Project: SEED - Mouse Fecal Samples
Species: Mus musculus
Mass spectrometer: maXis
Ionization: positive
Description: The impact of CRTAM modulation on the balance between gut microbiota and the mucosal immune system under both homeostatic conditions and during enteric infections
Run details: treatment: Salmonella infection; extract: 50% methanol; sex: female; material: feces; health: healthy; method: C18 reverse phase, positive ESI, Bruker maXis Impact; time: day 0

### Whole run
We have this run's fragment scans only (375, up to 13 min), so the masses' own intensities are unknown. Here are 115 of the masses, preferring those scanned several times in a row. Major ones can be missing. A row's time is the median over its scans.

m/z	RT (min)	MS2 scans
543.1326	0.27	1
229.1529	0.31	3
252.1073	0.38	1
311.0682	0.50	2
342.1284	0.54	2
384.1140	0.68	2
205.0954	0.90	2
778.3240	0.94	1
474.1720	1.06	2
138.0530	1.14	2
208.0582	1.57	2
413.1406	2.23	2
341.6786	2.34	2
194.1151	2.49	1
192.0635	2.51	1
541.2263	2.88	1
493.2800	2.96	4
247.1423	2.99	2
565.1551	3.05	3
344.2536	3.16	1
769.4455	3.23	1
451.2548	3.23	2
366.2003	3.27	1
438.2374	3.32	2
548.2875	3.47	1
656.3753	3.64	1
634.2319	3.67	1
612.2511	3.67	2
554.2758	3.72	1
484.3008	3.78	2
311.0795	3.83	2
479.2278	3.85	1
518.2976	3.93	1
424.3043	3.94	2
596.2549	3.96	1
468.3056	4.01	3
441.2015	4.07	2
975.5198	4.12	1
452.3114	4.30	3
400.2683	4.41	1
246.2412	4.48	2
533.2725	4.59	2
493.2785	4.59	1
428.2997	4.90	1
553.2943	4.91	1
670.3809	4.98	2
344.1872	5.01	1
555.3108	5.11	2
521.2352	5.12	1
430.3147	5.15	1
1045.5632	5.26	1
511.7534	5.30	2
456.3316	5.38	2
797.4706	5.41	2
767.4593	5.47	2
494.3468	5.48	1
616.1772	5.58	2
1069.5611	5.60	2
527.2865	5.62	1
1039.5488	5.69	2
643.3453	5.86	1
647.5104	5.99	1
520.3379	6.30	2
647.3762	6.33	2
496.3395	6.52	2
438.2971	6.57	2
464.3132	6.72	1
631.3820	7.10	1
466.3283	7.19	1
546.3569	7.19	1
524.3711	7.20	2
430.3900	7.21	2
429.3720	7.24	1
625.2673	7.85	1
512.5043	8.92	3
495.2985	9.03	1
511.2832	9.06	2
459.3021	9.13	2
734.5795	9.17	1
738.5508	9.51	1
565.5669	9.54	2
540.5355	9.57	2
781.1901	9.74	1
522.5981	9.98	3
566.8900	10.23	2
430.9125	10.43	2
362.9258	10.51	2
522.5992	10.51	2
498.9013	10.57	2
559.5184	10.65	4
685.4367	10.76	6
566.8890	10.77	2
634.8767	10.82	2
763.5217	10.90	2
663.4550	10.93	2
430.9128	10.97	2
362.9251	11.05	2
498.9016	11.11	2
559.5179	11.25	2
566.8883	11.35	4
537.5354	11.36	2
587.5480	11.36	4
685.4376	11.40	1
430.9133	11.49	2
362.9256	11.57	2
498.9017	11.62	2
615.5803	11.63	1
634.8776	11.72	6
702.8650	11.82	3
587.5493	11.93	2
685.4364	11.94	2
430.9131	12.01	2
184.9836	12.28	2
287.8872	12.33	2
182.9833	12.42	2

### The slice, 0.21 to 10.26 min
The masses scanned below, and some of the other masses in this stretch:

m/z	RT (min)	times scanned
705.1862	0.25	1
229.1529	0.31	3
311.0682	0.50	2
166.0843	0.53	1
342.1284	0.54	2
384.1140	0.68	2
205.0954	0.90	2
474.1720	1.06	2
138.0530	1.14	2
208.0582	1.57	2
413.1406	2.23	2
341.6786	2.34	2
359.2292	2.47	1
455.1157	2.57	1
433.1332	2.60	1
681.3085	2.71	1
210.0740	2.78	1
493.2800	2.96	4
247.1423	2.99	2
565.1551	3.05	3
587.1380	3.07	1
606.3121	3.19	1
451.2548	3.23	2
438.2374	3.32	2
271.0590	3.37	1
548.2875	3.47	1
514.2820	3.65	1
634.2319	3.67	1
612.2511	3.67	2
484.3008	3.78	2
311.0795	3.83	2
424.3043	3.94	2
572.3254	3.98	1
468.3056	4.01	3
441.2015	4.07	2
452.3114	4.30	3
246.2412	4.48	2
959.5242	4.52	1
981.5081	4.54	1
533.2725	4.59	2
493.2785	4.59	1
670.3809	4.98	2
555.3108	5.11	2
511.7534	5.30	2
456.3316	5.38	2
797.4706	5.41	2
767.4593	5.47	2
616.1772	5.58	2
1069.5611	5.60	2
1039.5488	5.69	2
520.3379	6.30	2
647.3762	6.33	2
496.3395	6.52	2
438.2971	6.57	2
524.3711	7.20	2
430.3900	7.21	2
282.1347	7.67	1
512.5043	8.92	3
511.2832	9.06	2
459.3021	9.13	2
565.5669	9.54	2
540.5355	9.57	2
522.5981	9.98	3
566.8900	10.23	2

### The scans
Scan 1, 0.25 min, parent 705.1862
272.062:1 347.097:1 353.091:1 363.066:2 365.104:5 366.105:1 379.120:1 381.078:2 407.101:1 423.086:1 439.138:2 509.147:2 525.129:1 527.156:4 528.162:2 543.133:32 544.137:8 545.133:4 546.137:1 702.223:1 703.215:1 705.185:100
Best ion formula, uncertain: C27H38NaO20+.

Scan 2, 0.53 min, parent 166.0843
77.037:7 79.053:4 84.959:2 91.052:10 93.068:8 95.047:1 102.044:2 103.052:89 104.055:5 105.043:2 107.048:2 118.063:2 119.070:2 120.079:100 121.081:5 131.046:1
Likely formula C9H11NO2 ([M+H]+, ion C9H12NO2+).
Assigned peaks:
77.037 C6H5+
79.053 C6H7+
91.052 C7H7+
93.068 C7H9+
103.052 C8H7+
120.079 C8H10N+
Structure candidates for C9H11NO2 [M+H]+, most likely first:
0.30 Phenylalanine, NC(Cc1ccccc1)C(=O)O
0.70 not listed

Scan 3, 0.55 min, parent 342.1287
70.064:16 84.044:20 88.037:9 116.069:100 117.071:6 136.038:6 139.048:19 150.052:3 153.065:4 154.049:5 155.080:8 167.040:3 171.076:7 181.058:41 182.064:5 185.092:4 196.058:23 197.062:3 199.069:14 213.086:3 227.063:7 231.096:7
Likely formula C14H19N3O7 ([M+H]+, ion C14H20N3O7+).
Assigned peaks:
70.064 C4H8N+
84.044 C4H6NO+
88.037 C3H6NO2+
116.069 C5H10NO2+
136.038 C7H6NO2+
139.048 C6H7N2O2+
154.049 C7H8NO3+
155.080 C7H11N2O2+
171.076 C7H11N2O3+
181.058 C8H9N2O3+
196.058 C9H10NO4+
199.069 C8H11N2O4+
227.063 C9H11N2O5+
231.096 C9H15N2O5+
Structure candidates, most likely first:
0.15 O=C(O)CC(NC(=O)C1CCC(=O)N1)C(=O)N1CCCC1C(=O)O as [M+H]+ (in silico)
0.05 Glu-Asp-Pro, NC(CCC(=O)O)C(=O)NC(CC(=O)O)C(=O)N1CCCC1C(=O)O as [M+H-H2O]+
0.80 not listed

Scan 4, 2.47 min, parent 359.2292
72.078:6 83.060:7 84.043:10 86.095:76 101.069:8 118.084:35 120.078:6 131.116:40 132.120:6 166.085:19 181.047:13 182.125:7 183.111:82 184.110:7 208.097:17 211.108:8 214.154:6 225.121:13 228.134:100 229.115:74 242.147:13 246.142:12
Likely formula C16H30N4O5 ([M+H]+, ion C16H31N4O5+). Likely class: Carboxylic acids and derivatives.
Assigned peaks:
83.060 C4H7N2+
84.043 C4H6NO+
86.095 C5H12N+
101.069 C4H9N2O+
118.084 C5H12NO2+
131.116 C6H15N2O+
166.085 C9H12NO2+
183.111 C9H15N2O2+
184.110 C13H14N+
214.154 C10H20N3O2+
225.121 C11H17N2O3+
229.115 C10H17N2O4+
242.147 C11H20N3O3+
246.142 C10H20N3O4+
Structure candidates for C16H30N4O5 [M+H]+, most likely first:
0.19 Ile-Gln-Val, CCC(C)C(N)C(=O)NC(CCC(N)=O)C(=O)NC(C(=O)O)C(C)C
0.09 Leu-Gln-Val, CC(C)CC(N)C(=O)NC(CCC(N)=O)C(=O)NC(C(=O)O)C(C)C
0.72 not listed

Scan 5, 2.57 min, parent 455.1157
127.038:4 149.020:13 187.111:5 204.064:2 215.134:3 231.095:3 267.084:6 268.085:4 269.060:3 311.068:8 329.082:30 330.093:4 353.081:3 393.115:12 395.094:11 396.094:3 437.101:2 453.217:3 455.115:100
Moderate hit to Licoagroside B, Cc1occc(=O)c1OC1OC(COC(=O)CC(C)(O)CC(=O)O)C(O)C(O)C1O; C18H24O12 as [M+Na]+. The formula is firmer than the structure. Compound class: Lipids and lipid-like molecules / Saccharolipids.
Assigned peaks:
127.038 C6H7O3+
149.020 C6H6NaO3+
393.115 C17H22NaO9+
455.115 C18H24NaO12+ precursor

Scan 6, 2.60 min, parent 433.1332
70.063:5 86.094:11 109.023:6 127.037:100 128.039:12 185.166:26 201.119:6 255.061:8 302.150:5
Appears at about the same time as scan 5, and the two masses fit one molecule, C18H24O12, as [M+Na]+ there and [M+H]+ here. Tentatively Licoagroside B, Cc1occc(=O)c1OC1OC(COC(=O)CC(C)(O)CC(=O)O)C(O)C(O)C1O or a related isomer (C18H24O12, [M+H]+). This scan alone may not settle the call.
Assigned peaks:
127.037 C6H7O3+
255.061 C15H11O4+
Structure candidates for C18H24O12 [M+H]+, most likely first:
0.33 Licoagroside B, Cc1occc(=O)c1OC1OC(COC(=O)CC(C)(O)CC(=O)O)C(O)C(O)C1O
0.67 not listed

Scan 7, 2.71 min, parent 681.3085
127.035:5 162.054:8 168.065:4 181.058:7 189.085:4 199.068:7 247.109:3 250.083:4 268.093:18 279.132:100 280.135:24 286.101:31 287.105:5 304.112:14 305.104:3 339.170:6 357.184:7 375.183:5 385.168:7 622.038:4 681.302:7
Likely formula C30H44N6O12 ([M+H]+, ion C30H45N6O12+). Likely class: Polypeptides.
Assigned peaks:
162.054 C9H8NO2+
181.058 C8H9N2O3+
286.101 C11H16N3O6+
681.302 C30H45N6O12+ precursor
Structure candidates for C30H44N6O12 [M+H]+, most likely first:
0.17 CC(C)C(NC(=O)C(CO)NC(=O)C(CO)NC(=O)C(N)CCC(=O)O)C(=O)N1CCCC1C(=O)NC(Cc1ccc(O)cc1)C(=O)O (in silico)
0.83 not listed

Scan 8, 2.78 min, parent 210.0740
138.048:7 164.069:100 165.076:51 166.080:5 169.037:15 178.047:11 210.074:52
Likely formula C10H11NO4 ([M+H]+, ion C10H12NO4+).
Assigned peaks:
164.069 C9H10NO2+
178.047 C9H8NO3+
210.074 C10H12NO4+ precursor

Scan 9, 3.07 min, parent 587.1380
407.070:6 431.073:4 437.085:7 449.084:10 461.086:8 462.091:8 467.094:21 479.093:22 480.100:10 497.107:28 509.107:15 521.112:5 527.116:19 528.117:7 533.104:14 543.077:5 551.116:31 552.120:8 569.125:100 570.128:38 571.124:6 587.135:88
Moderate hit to Schaftoside, c1(-c2cc(=O)c3c(O)c(C4OC(CO)C(O)C(O)C4O)c(O)c(C4OCC(O)C(O)C4O)c3o2)ccc(O)cc1; C26H28O14 as [M+Na]+. The formula is firmer than the structure. Ambiguous: Isoschaftoside (O=c1cc(-c2ccc(O)cc2)oc2c(C3OC(CO)C(O)C(O)C3O)c(O)c(C3OCC(O)C(O)C3O)c(O)c12) fits too.
Assigned peaks:
407.070 C20H16NaO8+
497.107 C25H21O11+
509.107 C26H21O11+
569.125 C26H26NaO13+
587.135 C26H28NaO14+ precursor

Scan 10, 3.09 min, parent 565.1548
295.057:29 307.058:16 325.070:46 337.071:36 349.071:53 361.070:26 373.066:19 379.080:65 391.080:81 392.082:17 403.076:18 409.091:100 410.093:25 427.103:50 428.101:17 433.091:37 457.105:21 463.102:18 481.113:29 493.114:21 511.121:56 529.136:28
Comes out with scan 9, and the two masses fit one molecule, C26H28O14, as [M+Na]+ there and [M+H]+ here. Without that clue: Putatively Isoschaftoside (C26H28O14, [M+H]+): O=c1cc(-c2ccc(O)cc2)oc2c(C3OC(CO)C(O)C(O)C3O)c(O)c(C3OCC(O)C(O)C3O)c(O)c12 Alternative with the same formula: Schaftoside (O=c1cc(-c2ccc(O)cc2)oc2c(C3OCC(O)C(O)C3O)c(O)c(C3OC(CO)C(O)C(O)C3O)c(O)c12).
Assigned peaks:
295.057 C17H11O5+
307.058 C18H11O5+
349.071 C13H17O11+
361.070 C14H17O11+
379.080 C14H19O12+
391.080 C15H19O12+
403.076 C23H15O7+
409.091 C15H21O13+
481.113 C25H21O10+
511.121 C26H23O11+

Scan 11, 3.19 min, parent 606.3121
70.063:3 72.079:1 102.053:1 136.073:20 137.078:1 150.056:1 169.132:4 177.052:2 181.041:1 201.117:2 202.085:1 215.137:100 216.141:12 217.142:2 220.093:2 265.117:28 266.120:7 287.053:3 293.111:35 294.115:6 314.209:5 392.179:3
Ion formula C29H44N5O9+; adduct and structure open. Likely class: Polypeptides.
Assigned peaks:
215.137 C10H19N2O3+
265.117 C13H17N2O4+
314.209 C20H28NO2+

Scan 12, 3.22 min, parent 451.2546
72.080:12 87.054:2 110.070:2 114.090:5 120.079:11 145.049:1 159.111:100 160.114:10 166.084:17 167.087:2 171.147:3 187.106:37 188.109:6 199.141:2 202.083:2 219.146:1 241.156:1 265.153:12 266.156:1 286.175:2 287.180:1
Likely formula C22H34N4O6 ([M+H]+, ion C22H35N4O6+). Likely class: Polypeptides.
Assigned peaks:
72.080 C4H10N+
114.090 C6H12NO+
120.079 C8H10N+
159.111 C7H15N2O2+
166.084 C9H12NO2+
187.106 C8H15N2O3+
Structure candidates for C22H34N4O6 [M+H]+, most likely first:
0.22 CC(C)C(NC(=O)C(N)CO)C(=O)NC(C(=O)NC(Cc1ccccc1)C(=O)O)C(C)C (in silico)
0.78 not listed

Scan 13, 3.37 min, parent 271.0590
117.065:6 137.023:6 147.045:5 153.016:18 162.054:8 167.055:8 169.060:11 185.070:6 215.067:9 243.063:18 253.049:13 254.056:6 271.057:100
Ion formula C15H11O5+; adduct and structure open.
Assigned peaks:
137.023 C7H5O3+
153.016 C7H5O4+
215.067 C13H11O3+
243.063 C14H11O4+
253.049 C15H9O4+
271.057 C15H11O5+ precursor

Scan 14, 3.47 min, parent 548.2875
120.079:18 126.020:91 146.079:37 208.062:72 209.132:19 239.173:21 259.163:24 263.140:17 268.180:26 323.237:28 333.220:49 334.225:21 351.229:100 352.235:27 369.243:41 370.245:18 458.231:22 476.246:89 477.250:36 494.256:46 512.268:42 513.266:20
Likely formula C26H45NO9S ([M+H]+, ion C26H46NO9S+).
Assigned peaks:
120.079 C8H10N+
126.020 C2H8NO3S+
146.079 C6H12NO3+
208.062 C7H14NO4S+
263.140 C19H19O+
476.246 C26H38NO5S+
494.256 C26H40NO6S+
512.268 C26H42NO7S+

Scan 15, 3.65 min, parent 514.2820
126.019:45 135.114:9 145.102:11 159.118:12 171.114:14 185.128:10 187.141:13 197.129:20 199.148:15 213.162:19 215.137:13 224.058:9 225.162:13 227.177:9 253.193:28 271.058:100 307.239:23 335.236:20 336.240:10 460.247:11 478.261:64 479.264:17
Likely formula C26H43NO7S ([M+H]+, ion C26H44NO7S+).
Assigned peaks:
135.114 C10H15+
159.118 C9H19S+
171.114 C13H15+
197.129 C15H17+
213.162 C16H21+
224.058 C7H14NO5S+
225.162 C17H21+
227.177 C17H23+
253.193 C19H25+
307.239 C23H31+
460.247 C26H38NO4S+
478.261 C26H40NO5S+
Structure candidates, most likely first:
0.06 CC(C=CC(=O)NCCS(=O)(=O)O)C1CCC2C3C(O)C(O)C4CC(O)CCC4(C)C3CCC12C as [M+H]+
0.06 CC(CC(O)C(=O)NCCS(=O)(=O)O)C1CCC2C3C(O)CC4CC(O)CCC4(C)C3CC(O)C12C as [M+H-H2O]+
0.88 not listed

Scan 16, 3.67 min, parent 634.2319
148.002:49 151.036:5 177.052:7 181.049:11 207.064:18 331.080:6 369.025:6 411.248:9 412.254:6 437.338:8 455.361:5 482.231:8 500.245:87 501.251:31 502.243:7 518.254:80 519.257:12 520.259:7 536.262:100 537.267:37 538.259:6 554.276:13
Likely formula C26H45NO11S2 ([M+Na]+, ion C26H45NNaO11S2+).
Assigned peaks:
181.049 C9H9O4+
536.262 C26H43NNaO7S+
554.276 C26H45NNaO8S+

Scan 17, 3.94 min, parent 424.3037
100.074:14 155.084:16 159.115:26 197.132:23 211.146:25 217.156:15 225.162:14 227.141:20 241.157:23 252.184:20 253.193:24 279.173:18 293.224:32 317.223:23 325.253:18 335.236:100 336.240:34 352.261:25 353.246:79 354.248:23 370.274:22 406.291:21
Likely formula C24H41NO5 ([M+H]+, ion C24H42NO5+). Likely class: Steroids and steroid derivatives.
Assigned peaks:
100.074 C5H10NO+
155.084 C12H11+
159.115 C12H15+
197.132 C15H17+
211.146 C16H19+
217.156 C15H21O+
225.162 C17H21+
227.141 C16H19O+
293.224 C22H29+
325.253 C23H33O+
335.236 C24H31O+
352.261 C24H34NO+
353.246 C24H33O2+
370.274 C24H36NO2+
406.291 C24H40NO4+
Structure candidates for C24H41NO5 [M+H]+, most likely first:
0.10 CC(CCC(N)=O)C1CCC2C3C(O)C(O)C4CC(O)CCC4(C)C3CC(O)C12C (in silico)
0.03 CC(CCC(N)=O)C1CCC2C3C(O)CC4CC(O)CC(O)C4(C)C3CC(O)C12C (in silico)
0.87 not listed

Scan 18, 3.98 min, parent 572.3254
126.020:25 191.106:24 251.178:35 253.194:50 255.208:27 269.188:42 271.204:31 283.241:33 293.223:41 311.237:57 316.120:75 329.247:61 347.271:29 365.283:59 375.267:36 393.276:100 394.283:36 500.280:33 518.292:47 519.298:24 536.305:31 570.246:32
Likely formula C29H49NO8S ([M+H]+, ion C29H50NO8S+). Likely class: Steroids and steroid derivatives.
Assigned peaks:
126.020 C2H8NO3S+
255.208 C19H27+
293.223 C22H29+
316.120 C14H22NO5S+
500.280 C29H42NO4S+
518.292 C29H44NO5S+
519.298 C26H47O8S+
536.305 C29H46NO6S+

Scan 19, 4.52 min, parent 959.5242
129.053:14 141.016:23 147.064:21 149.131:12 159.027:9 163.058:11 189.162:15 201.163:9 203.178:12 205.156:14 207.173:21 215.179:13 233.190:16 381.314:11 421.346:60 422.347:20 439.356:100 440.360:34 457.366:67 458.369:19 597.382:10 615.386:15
Tentatively CC1OC(OC2C(OC3C(OC4CCC5(C)C(CCC6(C)C5CC=C5C7CC(C)(CO)CC(O)C7(C)CCC56C)C4(C)CO)OC(C(=O)O)C(O)C3O)OC(CO)C(O)C2O)C(O)C(O)C1O or a related isomer (C48H78O19, [M+H]+).
Assigned peaks:
129.053 C6H9O3+
141.016 C6H5O4+
147.064 C6H11O4+
149.131 C11H17+
159.027 C6H7O5+
163.058 C6H11O5+
189.162 C14H21+
201.163 C15H21+
203.178 C15H23+
205.156 C14H21O+
207.173 C14H23O+
215.179 C16H23+
233.190 C16H25O+
381.314 C27H41O+
439.356 C30H47O2+
457.366 C30H49O3+
597.382 C29H57O12+
Structure candidates for C48H78O19 [M+H]+, most likely first:
0.26 CC1OC(OC2C(OC3C(OC4CCC5(C)C(CCC6(C)C5CC=C5C7CC(C)(CO)CC(O)C7(C)CCC56C)C4(C)CO)OC(C(=O)O)C(O)C3O)OC(CO)C(O)C2O)C(O)C(O)C1O
0.11 soyasaponin A3, CC1OC(OC2C(OC3C(OC4CCC5(C)C(CCC6(C)C5CC=C5C7CC(C)(C)C(O)C(O)C7(C)CCC56C)C4(C)CO)OC(C(=O)O)C(O)C3O)OC(CO)C(O)C2O)C(O)C(O)C1O
0.05 CC1OC(OC2C(OC3C(OC4CCC5(C)C(CCC6(C)C5CC=C5C7CC(C)(CO)C(C)C(O)C7(C)CCC56C)C4CO)OC(C(=O)O)C(O)C3O)OC(CO)C(O)C2O)C(O)C(O)C1O
0.58 not listed

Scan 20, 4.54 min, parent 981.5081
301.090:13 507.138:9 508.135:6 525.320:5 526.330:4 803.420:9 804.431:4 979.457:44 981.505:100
Appears at about the same time as scan 19, and the two masses fit one molecule, C48H78O19, as [M+H]+ there and [M+Na]+ here. The ion is then C48H78NaO19+.

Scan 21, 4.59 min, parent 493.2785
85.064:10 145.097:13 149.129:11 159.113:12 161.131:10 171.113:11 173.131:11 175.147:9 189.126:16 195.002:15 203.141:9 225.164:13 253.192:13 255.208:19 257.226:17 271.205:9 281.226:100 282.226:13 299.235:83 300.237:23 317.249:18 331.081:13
Best ion formula, uncertain: C27H41O8+. Likely class: Steroids and steroid derivatives.
Assigned peaks:
85.064 C5H9O+
149.129 C11H17+
161.131 C12H17+
173.131 C13H17+
175.147 C13H19+
189.126 C13H17O+
203.141 C14H19O+
225.164 C17H21+
253.192 C19H25+
255.208 C19H27+
257.226 C19H29+
271.205 C19H27O+
281.226 C21H29+
299.235 C21H31O+
Structure candidates for C27H40O8 [M+H]+, most likely first:
0.08 CC(=O)C1CCC2C3CC=C4CC(OC5OC(C(=O)O)C(O)C(O)C5O)CCC4(C)C3CCC12C (in silico)
0.07 CC(=O)C1CCC2C3CC=C4CC(OC(=O)C(O)C(O)C(O)C(O)C=O)CCC4(C)C3CCC12C (in silico)
0.85 not listed

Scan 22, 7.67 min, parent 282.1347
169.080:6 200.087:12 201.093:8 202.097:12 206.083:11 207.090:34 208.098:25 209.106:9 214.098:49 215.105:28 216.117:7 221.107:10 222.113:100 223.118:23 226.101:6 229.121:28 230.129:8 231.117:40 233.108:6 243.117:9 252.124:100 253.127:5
Neutral losses: CH2O to 252.124, C2H4O2 to 222.113.

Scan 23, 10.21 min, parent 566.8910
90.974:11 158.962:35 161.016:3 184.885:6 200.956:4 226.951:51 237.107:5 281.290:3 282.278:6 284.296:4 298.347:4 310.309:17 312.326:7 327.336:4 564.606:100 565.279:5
Reads as salt cluster ion.

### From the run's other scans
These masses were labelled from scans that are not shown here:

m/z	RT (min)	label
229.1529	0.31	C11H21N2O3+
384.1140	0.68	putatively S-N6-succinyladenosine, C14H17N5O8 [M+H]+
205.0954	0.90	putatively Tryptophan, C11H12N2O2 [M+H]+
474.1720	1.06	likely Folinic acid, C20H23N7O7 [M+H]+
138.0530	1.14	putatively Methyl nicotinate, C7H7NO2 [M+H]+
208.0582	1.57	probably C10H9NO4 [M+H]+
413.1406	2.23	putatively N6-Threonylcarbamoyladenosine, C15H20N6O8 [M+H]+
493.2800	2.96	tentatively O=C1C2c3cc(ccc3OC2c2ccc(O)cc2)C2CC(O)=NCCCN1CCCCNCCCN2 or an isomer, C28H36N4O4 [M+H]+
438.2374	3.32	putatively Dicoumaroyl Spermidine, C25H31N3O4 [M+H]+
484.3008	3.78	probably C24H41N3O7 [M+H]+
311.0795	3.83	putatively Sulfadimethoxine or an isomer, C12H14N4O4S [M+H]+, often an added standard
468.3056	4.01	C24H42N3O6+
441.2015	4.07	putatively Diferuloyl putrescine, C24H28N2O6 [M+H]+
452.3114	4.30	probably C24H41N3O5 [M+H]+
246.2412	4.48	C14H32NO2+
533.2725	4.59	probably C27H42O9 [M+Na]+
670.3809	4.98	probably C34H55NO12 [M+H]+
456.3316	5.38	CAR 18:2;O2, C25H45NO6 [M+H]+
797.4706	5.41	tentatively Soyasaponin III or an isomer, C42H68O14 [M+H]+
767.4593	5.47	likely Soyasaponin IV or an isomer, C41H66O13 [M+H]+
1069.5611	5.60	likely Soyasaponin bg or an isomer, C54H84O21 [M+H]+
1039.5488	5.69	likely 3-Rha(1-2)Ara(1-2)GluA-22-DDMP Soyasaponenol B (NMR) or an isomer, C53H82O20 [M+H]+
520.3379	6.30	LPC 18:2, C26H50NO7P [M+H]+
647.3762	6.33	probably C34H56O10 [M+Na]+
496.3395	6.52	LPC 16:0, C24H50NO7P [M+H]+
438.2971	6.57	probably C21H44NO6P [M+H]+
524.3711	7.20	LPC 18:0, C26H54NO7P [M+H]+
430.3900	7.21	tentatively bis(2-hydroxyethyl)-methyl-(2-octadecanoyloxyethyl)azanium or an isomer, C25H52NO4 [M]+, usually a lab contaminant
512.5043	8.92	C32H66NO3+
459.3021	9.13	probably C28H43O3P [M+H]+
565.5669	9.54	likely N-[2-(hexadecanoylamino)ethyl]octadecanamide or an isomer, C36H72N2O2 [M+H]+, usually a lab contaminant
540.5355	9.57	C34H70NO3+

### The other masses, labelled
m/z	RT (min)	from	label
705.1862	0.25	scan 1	tentatively C27H38NaO20+
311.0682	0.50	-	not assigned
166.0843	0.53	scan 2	probably C9H11NO2 [M+H]+
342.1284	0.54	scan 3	probably C14H19N3O7 [M+H]+
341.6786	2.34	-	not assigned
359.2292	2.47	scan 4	probably C16H30N4O5 [M+H]+
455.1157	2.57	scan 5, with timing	probably [M+Na]+ of the molecule that gives 433.1332 (tentatively Licoagroside B or an isomer)
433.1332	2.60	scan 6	tentatively Licoagroside B or an isomer, C18H24O12 [M+H]+
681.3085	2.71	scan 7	probably C30H44N6O12 [M+H]+
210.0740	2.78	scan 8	probably C10H11NO4 [M+H]+
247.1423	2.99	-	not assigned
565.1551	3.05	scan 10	putatively Isoschaftoside or an isomer, C26H28O14 [M+H]+
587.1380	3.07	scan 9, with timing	tentatively Schaftoside or an isomer, C26H28O14 [M+Na]+, though it may just be [M+Na]+ of the molecule that gives 565.1551 (putatively Isoschaftoside or an isomer)
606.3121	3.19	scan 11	C29H44N5O9+
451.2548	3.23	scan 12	probably C22H34N4O6 [M+H]+
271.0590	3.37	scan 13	C15H11O5+
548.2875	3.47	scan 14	probably C26H45NO9S [M+H]+
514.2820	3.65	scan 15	probably C26H43NO7S [M+H]+
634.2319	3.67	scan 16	probably C26H45NO11S2 [M+Na]+
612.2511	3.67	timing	probably [M+H]+ of the molecule that gives 634.2319 (C26H45NO11S2)
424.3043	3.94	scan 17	probably C24H41NO5 [M+H]+
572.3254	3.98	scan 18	probably C29H49NO8S [M+H]+
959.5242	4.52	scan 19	tentatively CC1OC(OC2C(OC3C(OC4CCC5(C)C(CCC6(C)C5CC=C5C7CC(C)(CO)CC(O)C7(C)CCC56C)C4(C)CO)OC(C(=O)O)C(O)C3O)OC(CO)C(O)C2O)C(O)C(O)C1O or an isomer, C48H78O19 [M+H]+
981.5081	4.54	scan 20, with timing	probably [M+Na]+ of the molecule that gives 959.5242 (C48H78O19)
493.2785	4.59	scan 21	tentatively C27H41O8+
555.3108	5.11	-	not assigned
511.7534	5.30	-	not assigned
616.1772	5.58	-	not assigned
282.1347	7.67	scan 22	not assigned
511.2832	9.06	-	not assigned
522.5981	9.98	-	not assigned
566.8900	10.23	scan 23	probably a salt cluster ion

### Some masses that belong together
- At 2.60 min, 2 masses probably come from one molecule, tentatively Licoagroside B or an isomer (C18H24O12): 433.1332 [M+H]+ and 455.1157 [M+Na]+.
- At 3.67 min, 2 masses probably come from one molecule, C26H45NO11S2: 634.2319 [M+Na]+ and 612.2511 [M+H]+.
- At 4.52 min, 2 masses probably come from one molecule, tentatively CC1OC(OC2C(OC3C(OC4CCC5(C)C(CCC6(C)C5CC=C5C7CC(C)(CO)CC(O)C7(C)CCC56C)C4(C)CO)OC(C(=O)O)C(O)C3O)OC(CO)C(O)C2O)C(O)C(O)C1O or an isomer (C48H78O19): 959.5242 [M+H]+ and 981.5081 [M+Na]+.